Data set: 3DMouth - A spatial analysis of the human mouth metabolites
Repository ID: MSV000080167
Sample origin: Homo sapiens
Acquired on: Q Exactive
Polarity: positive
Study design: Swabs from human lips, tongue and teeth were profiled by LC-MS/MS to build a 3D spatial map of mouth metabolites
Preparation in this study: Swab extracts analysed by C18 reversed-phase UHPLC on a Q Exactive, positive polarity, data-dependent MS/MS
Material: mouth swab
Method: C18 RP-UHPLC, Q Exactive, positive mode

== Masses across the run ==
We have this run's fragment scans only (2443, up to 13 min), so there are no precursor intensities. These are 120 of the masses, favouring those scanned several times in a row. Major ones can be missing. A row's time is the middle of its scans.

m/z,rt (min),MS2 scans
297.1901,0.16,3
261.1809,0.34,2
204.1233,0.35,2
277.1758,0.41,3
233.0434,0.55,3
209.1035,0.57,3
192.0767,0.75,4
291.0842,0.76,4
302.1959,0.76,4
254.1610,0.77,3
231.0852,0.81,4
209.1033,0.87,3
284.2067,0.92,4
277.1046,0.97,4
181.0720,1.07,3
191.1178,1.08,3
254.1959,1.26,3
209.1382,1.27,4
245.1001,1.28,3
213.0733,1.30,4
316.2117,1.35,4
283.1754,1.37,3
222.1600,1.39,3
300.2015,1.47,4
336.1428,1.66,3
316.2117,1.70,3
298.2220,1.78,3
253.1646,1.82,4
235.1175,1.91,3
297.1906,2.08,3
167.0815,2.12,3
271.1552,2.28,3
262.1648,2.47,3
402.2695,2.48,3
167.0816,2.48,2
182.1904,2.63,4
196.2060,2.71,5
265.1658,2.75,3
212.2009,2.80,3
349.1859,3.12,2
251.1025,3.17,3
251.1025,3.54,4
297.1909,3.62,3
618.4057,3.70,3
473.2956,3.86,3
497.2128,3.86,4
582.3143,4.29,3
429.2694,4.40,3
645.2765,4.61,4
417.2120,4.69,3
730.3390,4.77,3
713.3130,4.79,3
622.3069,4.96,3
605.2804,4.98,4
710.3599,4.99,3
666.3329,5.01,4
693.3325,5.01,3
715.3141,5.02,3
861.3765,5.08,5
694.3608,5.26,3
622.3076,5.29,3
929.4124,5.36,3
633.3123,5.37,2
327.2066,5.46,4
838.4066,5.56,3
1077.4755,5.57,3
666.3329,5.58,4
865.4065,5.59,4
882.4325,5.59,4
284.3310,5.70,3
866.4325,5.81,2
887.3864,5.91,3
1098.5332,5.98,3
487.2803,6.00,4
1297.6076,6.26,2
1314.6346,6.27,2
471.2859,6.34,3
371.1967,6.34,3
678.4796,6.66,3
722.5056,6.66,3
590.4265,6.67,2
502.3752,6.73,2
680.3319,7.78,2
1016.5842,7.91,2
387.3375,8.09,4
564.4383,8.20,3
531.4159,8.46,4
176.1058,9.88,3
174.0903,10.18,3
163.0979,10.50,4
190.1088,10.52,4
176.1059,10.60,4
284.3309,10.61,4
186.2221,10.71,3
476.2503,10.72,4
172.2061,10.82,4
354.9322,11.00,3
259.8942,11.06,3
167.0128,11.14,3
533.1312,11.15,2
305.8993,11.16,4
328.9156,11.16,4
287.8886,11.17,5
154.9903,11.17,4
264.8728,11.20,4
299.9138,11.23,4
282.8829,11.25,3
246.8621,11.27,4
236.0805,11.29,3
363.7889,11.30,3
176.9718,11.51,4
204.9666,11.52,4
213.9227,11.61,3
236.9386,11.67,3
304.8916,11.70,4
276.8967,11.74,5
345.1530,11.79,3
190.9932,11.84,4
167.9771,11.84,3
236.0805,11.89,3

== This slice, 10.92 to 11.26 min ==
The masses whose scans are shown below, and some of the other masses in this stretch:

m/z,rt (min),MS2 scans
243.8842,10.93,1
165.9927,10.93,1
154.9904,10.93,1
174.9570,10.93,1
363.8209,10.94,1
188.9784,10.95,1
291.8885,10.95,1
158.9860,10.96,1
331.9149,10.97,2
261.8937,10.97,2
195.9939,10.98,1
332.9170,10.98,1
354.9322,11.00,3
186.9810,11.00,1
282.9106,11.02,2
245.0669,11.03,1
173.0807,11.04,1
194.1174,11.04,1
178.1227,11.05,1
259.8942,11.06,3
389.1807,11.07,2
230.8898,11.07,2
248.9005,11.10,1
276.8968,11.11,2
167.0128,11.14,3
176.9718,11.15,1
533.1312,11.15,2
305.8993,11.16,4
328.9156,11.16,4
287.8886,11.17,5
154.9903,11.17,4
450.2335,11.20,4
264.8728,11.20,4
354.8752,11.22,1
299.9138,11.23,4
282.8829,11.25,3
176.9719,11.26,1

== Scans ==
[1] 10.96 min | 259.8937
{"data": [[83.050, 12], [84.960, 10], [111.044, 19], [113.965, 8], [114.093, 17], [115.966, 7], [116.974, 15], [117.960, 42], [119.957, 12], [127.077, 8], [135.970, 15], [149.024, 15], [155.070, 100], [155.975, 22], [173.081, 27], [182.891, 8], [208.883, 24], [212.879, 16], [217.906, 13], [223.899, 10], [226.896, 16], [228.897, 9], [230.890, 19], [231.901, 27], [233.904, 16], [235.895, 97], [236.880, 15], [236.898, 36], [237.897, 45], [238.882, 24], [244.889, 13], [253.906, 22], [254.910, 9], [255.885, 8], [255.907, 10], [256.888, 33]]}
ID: Reads as inorganic or metal-containing ion.

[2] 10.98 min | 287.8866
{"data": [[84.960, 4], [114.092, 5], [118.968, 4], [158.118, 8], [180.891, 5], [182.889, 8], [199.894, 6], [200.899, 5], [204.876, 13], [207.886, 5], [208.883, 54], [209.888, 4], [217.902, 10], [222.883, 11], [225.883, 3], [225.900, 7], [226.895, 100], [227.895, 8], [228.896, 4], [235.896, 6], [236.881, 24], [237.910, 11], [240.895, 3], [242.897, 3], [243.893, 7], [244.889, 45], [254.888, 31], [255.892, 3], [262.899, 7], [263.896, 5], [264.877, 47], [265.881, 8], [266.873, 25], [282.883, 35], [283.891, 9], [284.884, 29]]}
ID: Reads as inorganic or metal-containing ion. This scan alone may not settle the call.

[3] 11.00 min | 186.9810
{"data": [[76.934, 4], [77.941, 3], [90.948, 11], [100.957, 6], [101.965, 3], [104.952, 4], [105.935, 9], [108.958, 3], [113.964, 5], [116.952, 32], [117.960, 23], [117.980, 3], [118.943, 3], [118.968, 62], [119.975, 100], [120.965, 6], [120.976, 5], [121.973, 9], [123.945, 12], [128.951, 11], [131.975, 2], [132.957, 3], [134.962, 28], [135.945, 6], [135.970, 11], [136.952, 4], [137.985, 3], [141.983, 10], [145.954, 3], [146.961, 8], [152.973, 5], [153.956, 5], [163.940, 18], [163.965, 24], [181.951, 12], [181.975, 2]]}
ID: Reads as inorganic or metal-containing ion.

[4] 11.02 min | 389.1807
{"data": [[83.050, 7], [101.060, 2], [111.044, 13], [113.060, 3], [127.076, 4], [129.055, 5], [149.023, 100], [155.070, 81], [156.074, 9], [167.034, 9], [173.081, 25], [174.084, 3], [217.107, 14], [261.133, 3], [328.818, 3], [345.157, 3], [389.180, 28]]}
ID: [M+H]+ of C18H28O9; best candidate, uncertain: 1,4,7,14,17-pentaoxacyclotricosane-8,13,18,23-tetrone, O=C1CCCCC(=O)OCCOC(=O)CCCCC(=O)OCCOCCO1.
Candidates for C18H28O9 [M+H]+, with the chance of each:
1,4,7,14,17-pentaoxacyclotricosane-8,13,18,23-tetrone, O=C1CCCCC(=O)OCCOC(=O)CCCCC(=O)OCCOCCO1 (0.65)
something else (0.35)
Assigned peaks:
83.050 = C5H7O+
111.044 = C6H7O2+
129.055 = C6H9O3+
149.023 = C8H5O3+
167.034 = C8H7O4+
217.107 = C10H17O5+
389.180 = C18H29O9+ precursor

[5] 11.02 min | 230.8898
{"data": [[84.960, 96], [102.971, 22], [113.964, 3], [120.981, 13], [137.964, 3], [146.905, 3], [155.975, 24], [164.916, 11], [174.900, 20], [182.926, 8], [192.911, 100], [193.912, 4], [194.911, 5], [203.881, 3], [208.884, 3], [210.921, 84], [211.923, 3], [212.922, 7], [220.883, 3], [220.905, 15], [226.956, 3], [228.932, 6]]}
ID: Reads as inorganic or metal-containing ion.

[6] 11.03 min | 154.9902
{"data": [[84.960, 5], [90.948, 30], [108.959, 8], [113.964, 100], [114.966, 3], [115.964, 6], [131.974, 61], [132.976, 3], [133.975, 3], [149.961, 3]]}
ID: Reads as inorganic or metal-containing ion.

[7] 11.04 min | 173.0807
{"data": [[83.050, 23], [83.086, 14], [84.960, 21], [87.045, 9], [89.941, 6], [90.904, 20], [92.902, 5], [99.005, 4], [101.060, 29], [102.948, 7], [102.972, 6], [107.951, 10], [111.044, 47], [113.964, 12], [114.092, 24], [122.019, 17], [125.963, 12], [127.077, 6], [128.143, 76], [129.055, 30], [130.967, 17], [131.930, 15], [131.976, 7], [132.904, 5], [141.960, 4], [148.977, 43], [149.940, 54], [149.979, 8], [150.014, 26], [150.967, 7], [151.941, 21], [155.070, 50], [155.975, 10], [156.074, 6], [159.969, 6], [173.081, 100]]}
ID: Ion formula C8H13O4+; adduct and structure open. This scan alone may not settle the call. Much of the strong signal is not assigned to this ion.

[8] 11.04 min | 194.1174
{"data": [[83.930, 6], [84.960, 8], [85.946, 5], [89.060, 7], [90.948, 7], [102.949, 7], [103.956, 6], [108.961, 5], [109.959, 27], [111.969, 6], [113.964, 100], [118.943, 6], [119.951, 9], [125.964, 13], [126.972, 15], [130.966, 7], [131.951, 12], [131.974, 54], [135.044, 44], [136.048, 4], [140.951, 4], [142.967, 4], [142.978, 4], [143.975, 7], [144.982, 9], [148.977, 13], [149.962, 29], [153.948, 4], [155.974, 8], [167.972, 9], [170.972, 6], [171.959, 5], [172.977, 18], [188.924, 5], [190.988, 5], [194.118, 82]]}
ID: Tentative composition C11H16NO2+. Much of the strong signal is not assigned to this ion.

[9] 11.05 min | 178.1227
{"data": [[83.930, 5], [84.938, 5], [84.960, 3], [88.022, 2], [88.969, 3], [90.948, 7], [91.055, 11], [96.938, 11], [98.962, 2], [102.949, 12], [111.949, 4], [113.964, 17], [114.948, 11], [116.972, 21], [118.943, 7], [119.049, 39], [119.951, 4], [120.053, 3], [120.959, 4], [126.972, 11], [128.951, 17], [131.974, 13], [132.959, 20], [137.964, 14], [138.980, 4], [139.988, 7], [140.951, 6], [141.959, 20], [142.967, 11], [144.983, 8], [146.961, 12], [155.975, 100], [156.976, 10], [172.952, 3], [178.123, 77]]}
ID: Tentative composition C11H16NO+. This scan alone may not settle the call. Much of the strong signal is not assigned to this ion.

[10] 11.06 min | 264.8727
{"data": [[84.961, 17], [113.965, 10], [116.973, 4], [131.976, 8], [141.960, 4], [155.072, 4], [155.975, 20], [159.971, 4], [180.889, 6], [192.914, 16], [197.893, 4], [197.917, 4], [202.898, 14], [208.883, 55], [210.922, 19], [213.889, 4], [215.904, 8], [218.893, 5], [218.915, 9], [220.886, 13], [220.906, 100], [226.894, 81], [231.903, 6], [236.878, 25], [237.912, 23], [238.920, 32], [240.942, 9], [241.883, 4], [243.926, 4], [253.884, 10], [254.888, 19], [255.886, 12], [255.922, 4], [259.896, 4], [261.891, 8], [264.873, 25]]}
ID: Reads as inorganic or metal-containing ion.

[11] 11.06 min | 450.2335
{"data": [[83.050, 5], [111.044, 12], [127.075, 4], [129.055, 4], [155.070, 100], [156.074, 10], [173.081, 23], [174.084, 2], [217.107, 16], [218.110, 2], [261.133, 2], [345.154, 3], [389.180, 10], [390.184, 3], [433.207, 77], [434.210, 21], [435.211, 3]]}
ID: [M+NH4]+ of C20H32O10, probably 1,4,7,14,17,20-hexaoxacyclohexacosane-8,13,21,26-tetrone, O=C1CCCCC(=O)OCCOCCOC(=O)CCCCC(=O)OCCOCCO1. Class: Carboxylic acids and derivatives.
Candidates for C20H32O10 [M+NH4]+, with the chance of each:
1,4,7,14,17,20-hexaoxacyclohexacosane-8,13,21,26-tetrone, O=C1CCCCC(=O)OCCOCCOC(=O)CCCCC(=O)OCCOCCO1 (0.74)
something else (0.26)
Assigned peaks:
83.050 = C5H7O+
111.044 = C6H7O2+
217.107 = C10H17O5+
389.180 = C18H29O9+
433.207 = C20H33O10+

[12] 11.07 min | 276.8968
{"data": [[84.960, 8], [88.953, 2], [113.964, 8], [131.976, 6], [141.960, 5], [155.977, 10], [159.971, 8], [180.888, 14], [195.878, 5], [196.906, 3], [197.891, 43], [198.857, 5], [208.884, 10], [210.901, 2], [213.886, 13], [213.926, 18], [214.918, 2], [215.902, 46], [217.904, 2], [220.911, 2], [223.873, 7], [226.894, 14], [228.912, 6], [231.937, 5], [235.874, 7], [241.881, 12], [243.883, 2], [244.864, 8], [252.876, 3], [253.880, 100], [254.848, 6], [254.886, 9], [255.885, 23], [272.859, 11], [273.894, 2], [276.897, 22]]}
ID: Reads as inorganic or metal-containing ion.

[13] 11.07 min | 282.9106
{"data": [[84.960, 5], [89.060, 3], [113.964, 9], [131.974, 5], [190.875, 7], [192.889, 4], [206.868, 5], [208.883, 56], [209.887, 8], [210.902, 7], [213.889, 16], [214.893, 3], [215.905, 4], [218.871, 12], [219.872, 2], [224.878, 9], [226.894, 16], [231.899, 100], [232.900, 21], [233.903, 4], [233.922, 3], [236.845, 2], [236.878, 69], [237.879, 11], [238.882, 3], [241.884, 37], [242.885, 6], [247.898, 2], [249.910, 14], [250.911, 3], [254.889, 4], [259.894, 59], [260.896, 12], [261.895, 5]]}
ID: Reads as inorganic or metal-containing ion.

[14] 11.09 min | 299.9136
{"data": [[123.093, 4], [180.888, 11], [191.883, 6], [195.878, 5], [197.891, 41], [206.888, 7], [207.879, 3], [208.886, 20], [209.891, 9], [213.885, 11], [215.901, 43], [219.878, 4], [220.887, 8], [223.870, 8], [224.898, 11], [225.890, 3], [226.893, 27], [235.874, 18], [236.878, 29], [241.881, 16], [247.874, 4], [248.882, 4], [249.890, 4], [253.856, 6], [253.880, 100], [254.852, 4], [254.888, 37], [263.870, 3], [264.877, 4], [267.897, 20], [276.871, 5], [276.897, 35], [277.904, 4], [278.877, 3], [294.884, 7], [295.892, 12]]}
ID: Reads as inorganic or metal-containing ion.

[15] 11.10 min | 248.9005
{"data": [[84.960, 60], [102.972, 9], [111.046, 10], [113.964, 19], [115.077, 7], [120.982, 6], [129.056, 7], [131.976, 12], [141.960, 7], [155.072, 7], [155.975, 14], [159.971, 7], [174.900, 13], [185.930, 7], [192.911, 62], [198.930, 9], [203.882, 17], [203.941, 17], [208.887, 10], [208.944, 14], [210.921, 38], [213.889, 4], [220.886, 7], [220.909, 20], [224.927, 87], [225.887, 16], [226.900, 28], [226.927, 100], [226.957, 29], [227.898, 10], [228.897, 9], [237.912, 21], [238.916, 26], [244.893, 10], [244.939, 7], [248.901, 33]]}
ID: Reads as inorganic or metal-containing ion.

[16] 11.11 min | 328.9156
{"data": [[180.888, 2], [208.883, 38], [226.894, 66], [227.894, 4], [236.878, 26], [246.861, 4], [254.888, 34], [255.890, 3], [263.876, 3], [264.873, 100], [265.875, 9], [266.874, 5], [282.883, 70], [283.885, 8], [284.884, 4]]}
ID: Reads as inorganic or metal-containing ion.

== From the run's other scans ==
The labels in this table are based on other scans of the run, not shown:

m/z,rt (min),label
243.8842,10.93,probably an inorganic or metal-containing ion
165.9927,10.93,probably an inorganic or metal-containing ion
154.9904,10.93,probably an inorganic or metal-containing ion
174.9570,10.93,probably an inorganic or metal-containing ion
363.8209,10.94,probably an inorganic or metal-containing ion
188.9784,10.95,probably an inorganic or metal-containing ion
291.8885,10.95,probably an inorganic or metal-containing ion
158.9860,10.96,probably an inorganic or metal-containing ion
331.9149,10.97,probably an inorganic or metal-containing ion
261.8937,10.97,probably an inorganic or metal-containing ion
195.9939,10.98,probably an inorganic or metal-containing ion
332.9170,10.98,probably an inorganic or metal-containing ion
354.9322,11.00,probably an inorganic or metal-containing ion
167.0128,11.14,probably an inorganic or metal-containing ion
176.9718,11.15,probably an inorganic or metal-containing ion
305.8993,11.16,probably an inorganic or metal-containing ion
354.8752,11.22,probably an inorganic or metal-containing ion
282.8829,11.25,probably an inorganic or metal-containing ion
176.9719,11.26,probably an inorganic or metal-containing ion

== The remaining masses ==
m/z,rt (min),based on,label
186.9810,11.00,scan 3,probably an inorganic or metal-containing ion
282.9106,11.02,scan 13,probably an inorganic or metal-containing ion
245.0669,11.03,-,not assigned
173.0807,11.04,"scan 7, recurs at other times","probably C8H13O4+ (the spectrum may be mixed) (perhaps background, or a peak's tail)"
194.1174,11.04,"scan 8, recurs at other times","tentatively C11H16NO2+ (the spectrum may be mixed) (perhaps background, or a peak's tail)"
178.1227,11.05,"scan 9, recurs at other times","tentatively C11H16NO+ (the spectrum may be mixed) (perhaps background, or a peak's tail)"
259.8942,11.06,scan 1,probably an inorganic or metal-containing ion
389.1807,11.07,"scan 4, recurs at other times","tentatively 1,4,7,14,17-pentaoxacyclotricosane-8,13,18,23-tetrone, C18H28O9 [M+H]+, usually a lab contaminant (perhaps background, or a peak's tail)"
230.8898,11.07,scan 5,probably an inorganic or metal-containing ion
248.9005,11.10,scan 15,probably an inorganic or metal-containing ion
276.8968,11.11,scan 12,probably an inorganic or metal-containing ion
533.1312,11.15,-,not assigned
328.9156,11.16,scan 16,probably an inorganic or metal-containing ion
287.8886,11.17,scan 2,probably an inorganic or metal-containing ion
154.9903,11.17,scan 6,probably an inorganic or metal-containing ion
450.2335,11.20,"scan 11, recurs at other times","likely 1,4,7,14,17,20-hexaoxacyclohexacosane-8,13,21,26-tetrone, C20H32O10 [M+NH4]+, usually a lab contaminant (perhaps background, or a peak's tail)"
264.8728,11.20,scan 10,probably an inorganic or metal-containing ion
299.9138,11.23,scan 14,probably an inorganic or metal-containing ion